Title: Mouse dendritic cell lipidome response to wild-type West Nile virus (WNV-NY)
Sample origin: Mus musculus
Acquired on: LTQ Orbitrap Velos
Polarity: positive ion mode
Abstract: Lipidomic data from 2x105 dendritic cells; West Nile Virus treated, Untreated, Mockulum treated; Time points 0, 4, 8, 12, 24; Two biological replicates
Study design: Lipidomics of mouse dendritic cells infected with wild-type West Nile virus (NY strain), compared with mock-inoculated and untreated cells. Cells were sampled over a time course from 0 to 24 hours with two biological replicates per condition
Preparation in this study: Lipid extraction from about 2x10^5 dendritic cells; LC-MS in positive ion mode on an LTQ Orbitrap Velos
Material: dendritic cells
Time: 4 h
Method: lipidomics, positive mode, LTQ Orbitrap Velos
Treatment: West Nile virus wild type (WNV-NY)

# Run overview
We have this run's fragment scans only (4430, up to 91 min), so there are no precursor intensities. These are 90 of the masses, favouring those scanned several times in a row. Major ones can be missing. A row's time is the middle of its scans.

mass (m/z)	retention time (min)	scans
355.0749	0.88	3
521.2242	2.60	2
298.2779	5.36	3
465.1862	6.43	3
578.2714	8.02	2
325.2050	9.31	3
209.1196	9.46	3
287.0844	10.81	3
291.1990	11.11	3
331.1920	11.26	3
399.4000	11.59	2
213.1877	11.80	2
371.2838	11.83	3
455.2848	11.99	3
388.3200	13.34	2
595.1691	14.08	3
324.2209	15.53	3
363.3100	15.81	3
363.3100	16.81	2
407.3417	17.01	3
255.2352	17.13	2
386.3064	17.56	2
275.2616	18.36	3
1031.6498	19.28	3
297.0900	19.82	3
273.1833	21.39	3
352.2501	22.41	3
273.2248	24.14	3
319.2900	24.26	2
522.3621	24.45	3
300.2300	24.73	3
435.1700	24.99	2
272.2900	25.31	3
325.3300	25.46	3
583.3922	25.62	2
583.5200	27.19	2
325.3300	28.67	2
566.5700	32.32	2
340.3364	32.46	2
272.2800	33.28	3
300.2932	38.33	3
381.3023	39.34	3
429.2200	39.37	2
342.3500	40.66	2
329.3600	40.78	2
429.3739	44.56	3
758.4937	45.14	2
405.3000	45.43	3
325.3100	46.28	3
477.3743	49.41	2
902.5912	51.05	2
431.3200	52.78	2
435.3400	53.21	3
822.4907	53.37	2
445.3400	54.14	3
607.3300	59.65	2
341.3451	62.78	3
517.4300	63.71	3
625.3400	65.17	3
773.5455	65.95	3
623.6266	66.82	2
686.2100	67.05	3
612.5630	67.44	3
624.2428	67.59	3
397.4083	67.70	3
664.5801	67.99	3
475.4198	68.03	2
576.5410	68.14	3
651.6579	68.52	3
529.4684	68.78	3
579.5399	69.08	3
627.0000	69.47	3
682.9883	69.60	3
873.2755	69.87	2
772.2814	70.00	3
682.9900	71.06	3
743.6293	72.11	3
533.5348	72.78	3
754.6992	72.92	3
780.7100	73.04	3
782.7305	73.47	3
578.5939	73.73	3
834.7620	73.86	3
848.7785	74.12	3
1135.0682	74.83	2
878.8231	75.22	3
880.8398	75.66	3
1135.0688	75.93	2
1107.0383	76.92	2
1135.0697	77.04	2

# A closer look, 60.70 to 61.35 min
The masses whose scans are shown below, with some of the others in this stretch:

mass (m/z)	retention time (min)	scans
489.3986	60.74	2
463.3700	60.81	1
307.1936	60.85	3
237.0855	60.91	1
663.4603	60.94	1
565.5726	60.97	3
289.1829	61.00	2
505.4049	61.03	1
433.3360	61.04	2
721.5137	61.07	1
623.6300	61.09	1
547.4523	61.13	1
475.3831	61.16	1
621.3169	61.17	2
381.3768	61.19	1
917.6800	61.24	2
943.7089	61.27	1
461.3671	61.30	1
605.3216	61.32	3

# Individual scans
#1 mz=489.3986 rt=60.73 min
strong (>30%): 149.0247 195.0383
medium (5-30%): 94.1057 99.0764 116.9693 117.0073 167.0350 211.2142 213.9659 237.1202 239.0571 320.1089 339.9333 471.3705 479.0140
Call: Ion formula probably C31H53O4+. Estimated probability 0.83.
Peak formulas, by exact mass:
- 149.0247 C8H5O3+
- 167.0350 C8H7O4+

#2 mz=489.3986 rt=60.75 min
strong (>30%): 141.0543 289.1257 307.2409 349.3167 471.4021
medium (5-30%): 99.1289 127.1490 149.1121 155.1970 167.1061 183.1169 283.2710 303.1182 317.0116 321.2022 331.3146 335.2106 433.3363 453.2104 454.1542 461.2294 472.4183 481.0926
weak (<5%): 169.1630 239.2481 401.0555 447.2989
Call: Ion formula probably C31H53O4+. A better scan would help confirm this. Some main peaks are unassigned, so the spectrum may be mixed.

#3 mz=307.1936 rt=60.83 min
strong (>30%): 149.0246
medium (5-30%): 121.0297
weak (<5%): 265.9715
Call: Formula candidates: C18H27O4+, score 0.48.

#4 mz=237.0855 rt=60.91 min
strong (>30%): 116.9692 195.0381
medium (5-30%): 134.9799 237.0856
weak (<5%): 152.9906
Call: Likely calcium adduct ion: CaC8H21O3S+. Estimated probability 0.93.

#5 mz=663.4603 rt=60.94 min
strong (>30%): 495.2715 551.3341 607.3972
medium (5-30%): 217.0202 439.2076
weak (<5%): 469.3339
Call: [M+H]+ of C42H63O4P, probably Tris(2,4-di-tert-butylphenyl)phosphate, CC(C)(C)c1ccc(OP(=O)(Oc2ccc(C(C)(C)C)cc2C(C)(C)C)Oc2ccc(C(C)(C)C)cc2C(C)(C)C)c(C(C)(C)C)c1. Estimated probability 0.80.
Peak formulas, by exact mass:
- 439.2076 C26H32O4P+
- 495.2715 C30H40O4P+
- 551.3341 C34H48O4P+
- 607.3972 C38H56O4P+
Possible structures for C42H63O4P [M+H]+ (probability):
- Tris(2,4-di-tert-butylphenyl)phosphate, CC(C)(C)c1ccc(OP(=O)(Oc2ccc(C(C)(C)C)cc2C(C)(C)C)Oc2ccc(C(C)(C)C)cc2C(C)(C)C)c(C(C)(C)C)c1: 80%
- tris(3,5-ditert-butylphenyl) phosphate, CC(C)(C)c1cc(OP(=O)(Oc2cc(C(C)(C)C)cc(C(C)(C)C)c2)Oc2cc(C(C)(C)C)cc(C(C)(C)C)c2)cc(C(C)(C)C)c1: 4%
- other: 16%

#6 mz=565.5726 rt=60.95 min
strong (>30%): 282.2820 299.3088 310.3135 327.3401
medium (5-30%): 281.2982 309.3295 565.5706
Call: [M+H]+ of C36H72N2O2; probably N-[2-(hexadecanoylamino)ethyl]octadecanamide, CCCCCCCCCCCCCCCCCC(=O)NCCNC(=O)CCCCCCCCCCCCCCC or a near isomer. Estimated probability 0.73. Likely class: Fatty Acyls.
Peak formulas, by exact mass:
- 281.2982 C18H37N2+
- 282.2820 C18H36NO+
- 299.3088 C18H39N2O+
- 309.3295 C20H41N2+
- 310.3135 C20H40NO+
- 327.3401 C20H43N2O+
- 565.5706 C36H73N2O2+ precursor

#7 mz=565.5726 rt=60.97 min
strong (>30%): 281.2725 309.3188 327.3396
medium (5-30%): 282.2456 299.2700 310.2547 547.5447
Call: Ion formula probably C36H73N2O2+.

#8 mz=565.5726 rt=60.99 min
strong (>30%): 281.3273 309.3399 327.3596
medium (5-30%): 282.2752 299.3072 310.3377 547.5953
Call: Composition C36H73N2O2+; not identified further. A better scan would help confirm this.

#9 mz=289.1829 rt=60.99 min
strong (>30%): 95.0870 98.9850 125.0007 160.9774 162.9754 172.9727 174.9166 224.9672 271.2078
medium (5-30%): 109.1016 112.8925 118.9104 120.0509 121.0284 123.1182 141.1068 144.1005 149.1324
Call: Small ions: 123.1182 C9H15+, 109.1016 C8H13+, 95.0870 C7H11+.

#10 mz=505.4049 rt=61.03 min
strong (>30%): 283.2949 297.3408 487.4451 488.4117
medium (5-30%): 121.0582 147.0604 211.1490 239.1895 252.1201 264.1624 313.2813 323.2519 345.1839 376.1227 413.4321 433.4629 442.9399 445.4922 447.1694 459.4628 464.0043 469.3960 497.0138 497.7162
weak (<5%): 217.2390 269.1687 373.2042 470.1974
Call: Ion formula probably C30H53N2O4+. A better scan would help confirm this.

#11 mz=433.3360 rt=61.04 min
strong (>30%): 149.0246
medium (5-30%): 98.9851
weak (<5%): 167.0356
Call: Ion formula probably C27H45O4+. Estimated probability 0.58.
Peak formulas, by exact mass:
- 149.0246 C8H5O3+
Possible structures for C27H44O4 [M+H]+ (probability):
- 2-O-decyl 1-O-nonyl benzene-1,2-dicarboxylate, CCCCCCCCCCOC(=O)c1ccccc1C(=O)OCCCCCCCCC: 16%
- other: 84%

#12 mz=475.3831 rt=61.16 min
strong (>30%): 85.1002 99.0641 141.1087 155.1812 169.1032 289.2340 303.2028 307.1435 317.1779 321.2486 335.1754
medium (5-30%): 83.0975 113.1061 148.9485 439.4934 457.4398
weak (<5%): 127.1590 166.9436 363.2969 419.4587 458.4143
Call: Ion formula probably C30H51O4+. A better scan would help confirm this. Some main peaks are unassigned, so the spectrum may be mixed.

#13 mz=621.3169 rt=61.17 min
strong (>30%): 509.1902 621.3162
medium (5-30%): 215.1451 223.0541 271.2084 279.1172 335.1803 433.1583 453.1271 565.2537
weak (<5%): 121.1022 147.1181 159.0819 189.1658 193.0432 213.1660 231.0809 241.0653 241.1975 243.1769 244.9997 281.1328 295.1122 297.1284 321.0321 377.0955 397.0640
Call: C33H51O7P2+; most likely C33H50O7P2 as [M+H]+. No structure assigned. Estimated probability 0.96. Likely class: Benzene and substituted derivatives.
Peak formulas, by exact mass:
- 147.1181 C11H15+
- 159.0819 C11H11O+
- 213.1660 C16H21+
- 215.1451 C15H19O+
- 223.0541 C11H12O3P+
- 231.0809 C10H16O4P+
- 241.1975 C18H25+
- 243.1769 C17H23O+
- 244.9997 C5H11O7P2+
- 271.2084 C19H27O+
- 279.1172 C15H20O3P+
- 295.1122 C15H20O4P+
- 297.1284 C15H22O4P+
- 321.0321 C11H15O7P2+
- 335.1803 C19H28O3P+
- 377.0955 C15H23O7P2+
- 397.0640 C17H19O7P2+
- 433.1583 C19H31O7P2+
- 453.1271 C21H27O7P2+
- 509.1902 C25H35O7P2+
- 565.2537 C29H43O7P2+
- 621.3162 C33H51O7P2+ precursor

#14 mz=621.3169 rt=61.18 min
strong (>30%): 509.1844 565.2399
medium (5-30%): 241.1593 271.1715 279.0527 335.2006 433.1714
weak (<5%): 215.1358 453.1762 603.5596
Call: Composition C33H51O7P2+; not identified further. A better scan would help confirm this.

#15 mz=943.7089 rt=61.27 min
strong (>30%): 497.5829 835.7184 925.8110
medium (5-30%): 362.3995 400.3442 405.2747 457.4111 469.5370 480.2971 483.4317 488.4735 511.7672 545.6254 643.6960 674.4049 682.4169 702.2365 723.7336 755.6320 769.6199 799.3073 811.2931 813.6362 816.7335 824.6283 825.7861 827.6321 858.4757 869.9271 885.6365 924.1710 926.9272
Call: Ion formula probably C58H96NaO8+. Another ion of the same compound would help confirm this. Some main peaks are unassigned, so the spectrum may be mixed.

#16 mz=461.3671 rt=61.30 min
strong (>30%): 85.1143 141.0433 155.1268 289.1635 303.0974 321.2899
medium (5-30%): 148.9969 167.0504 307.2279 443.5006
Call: Ion formula probably C29H49O4+. A better scan would help confirm this. Some main peaks are unassigned, so the spectrum may be mixed.

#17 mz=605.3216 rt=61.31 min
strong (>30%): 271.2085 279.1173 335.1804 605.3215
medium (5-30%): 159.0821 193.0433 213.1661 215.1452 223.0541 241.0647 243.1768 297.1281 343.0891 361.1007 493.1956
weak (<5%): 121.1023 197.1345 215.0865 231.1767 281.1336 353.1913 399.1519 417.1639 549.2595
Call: [M+H]+ of C33H50O6P2: Bis (2,4-di-tert-butylphenyl) pentaerythritol diphosphite, CC(C)(C)c1ccc(OP2OCC3(CO2)COP(Oc2ccc(C(C)(C)C)cc2C(C)(C)C)OC3)c(C(C)(C)C)c1, or an isomer much like it. Estimated probability 0.91. Likely class: Benzene and substituted derivatives.
Peak formulas, by exact mass:
- 159.0821 C11H11O+
- 213.1661 C16H21+
- 215.1452 C15H19O+
- 223.0541 C11H12O3P+
- 243.1768 C17H23O+
- 271.2085 C19H27O+
- 279.1173 C15H20O3P+
- 335.1804 C19H28O3P+
- 343.0891 C15H21O5P2+
- 361.1007 C15H23O6P2+
- 493.1956 C25H35O6P2+
- 549.2595 C29H43O6P2+
- 605.3215 C33H51O6P2+ precursor
Possible structures for C33H50O6P2 [M+H]+ (probability):
- Bis (2,4-di-tert-butylphenyl) pentaerythritol diphosphite, CC(C)(C)c1ccc(OP2OCC3(CO2)COP(Oc2ccc(C(C)(C)C)cc2C(C)(C)C)OC3)c(C(C)(C)C)c1: 41%
- other: 59%

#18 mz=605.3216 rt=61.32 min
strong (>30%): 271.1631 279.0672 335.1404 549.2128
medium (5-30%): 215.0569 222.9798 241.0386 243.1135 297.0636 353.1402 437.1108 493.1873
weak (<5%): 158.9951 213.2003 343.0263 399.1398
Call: Composition C33H51O6P2+; not identified further. A better scan would help confirm this.

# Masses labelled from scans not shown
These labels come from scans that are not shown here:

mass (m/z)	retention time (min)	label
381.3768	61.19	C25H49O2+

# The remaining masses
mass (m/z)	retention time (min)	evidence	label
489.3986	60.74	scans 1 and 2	tentatively C31H53O4+
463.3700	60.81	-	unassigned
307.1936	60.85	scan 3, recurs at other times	unassigned (perhaps background, or a peak's tail)
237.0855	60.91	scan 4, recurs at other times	probably a calcium adduct ion (perhaps background, or a peak's tail)
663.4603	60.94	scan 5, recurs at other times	likely Tris(2,4-di-tert-butylphenyl)phosphate, C42H63O4P [M+H]+, usually a lab contaminant (perhaps background, or a peak's tail)
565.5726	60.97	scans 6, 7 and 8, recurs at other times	likely N-[2-(hexadecanoylamino)ethyl]octadecanamide or an isomer, C36H72N2O2 [M+H]+, usually a lab contaminant (perhaps background, or a peak's tail)
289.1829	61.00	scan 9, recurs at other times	unassigned (perhaps background, or a peak's tail)
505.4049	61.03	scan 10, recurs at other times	tentatively C30H53N2O4+ (perhaps background, or a peak's tail)
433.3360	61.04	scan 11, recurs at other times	tentatively C27H45O4+ (perhaps background, or a peak's tail)
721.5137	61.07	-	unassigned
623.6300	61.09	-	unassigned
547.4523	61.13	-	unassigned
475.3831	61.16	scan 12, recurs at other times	tentatively C30H51O4+ (the spectrum may be mixed) (perhaps background, or a peak's tail)
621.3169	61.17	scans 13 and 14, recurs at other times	probably C33H50O7P2 [M+H]+ (perhaps background, or a peak's tail)
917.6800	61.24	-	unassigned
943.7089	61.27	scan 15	tentatively C58H96NaO8+ (the spectrum may be mixed)
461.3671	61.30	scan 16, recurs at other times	tentatively C29H49O4+ (the spectrum may be mixed) (perhaps background, or a peak's tail)
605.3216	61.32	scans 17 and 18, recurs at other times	Bis (2,4-di-tert-butylphenyl) pentaerythritol diphosphite or an isomer, C33H50O6P2 [M+H]+, usually a lab contaminant (perhaps background, or a peak's tail)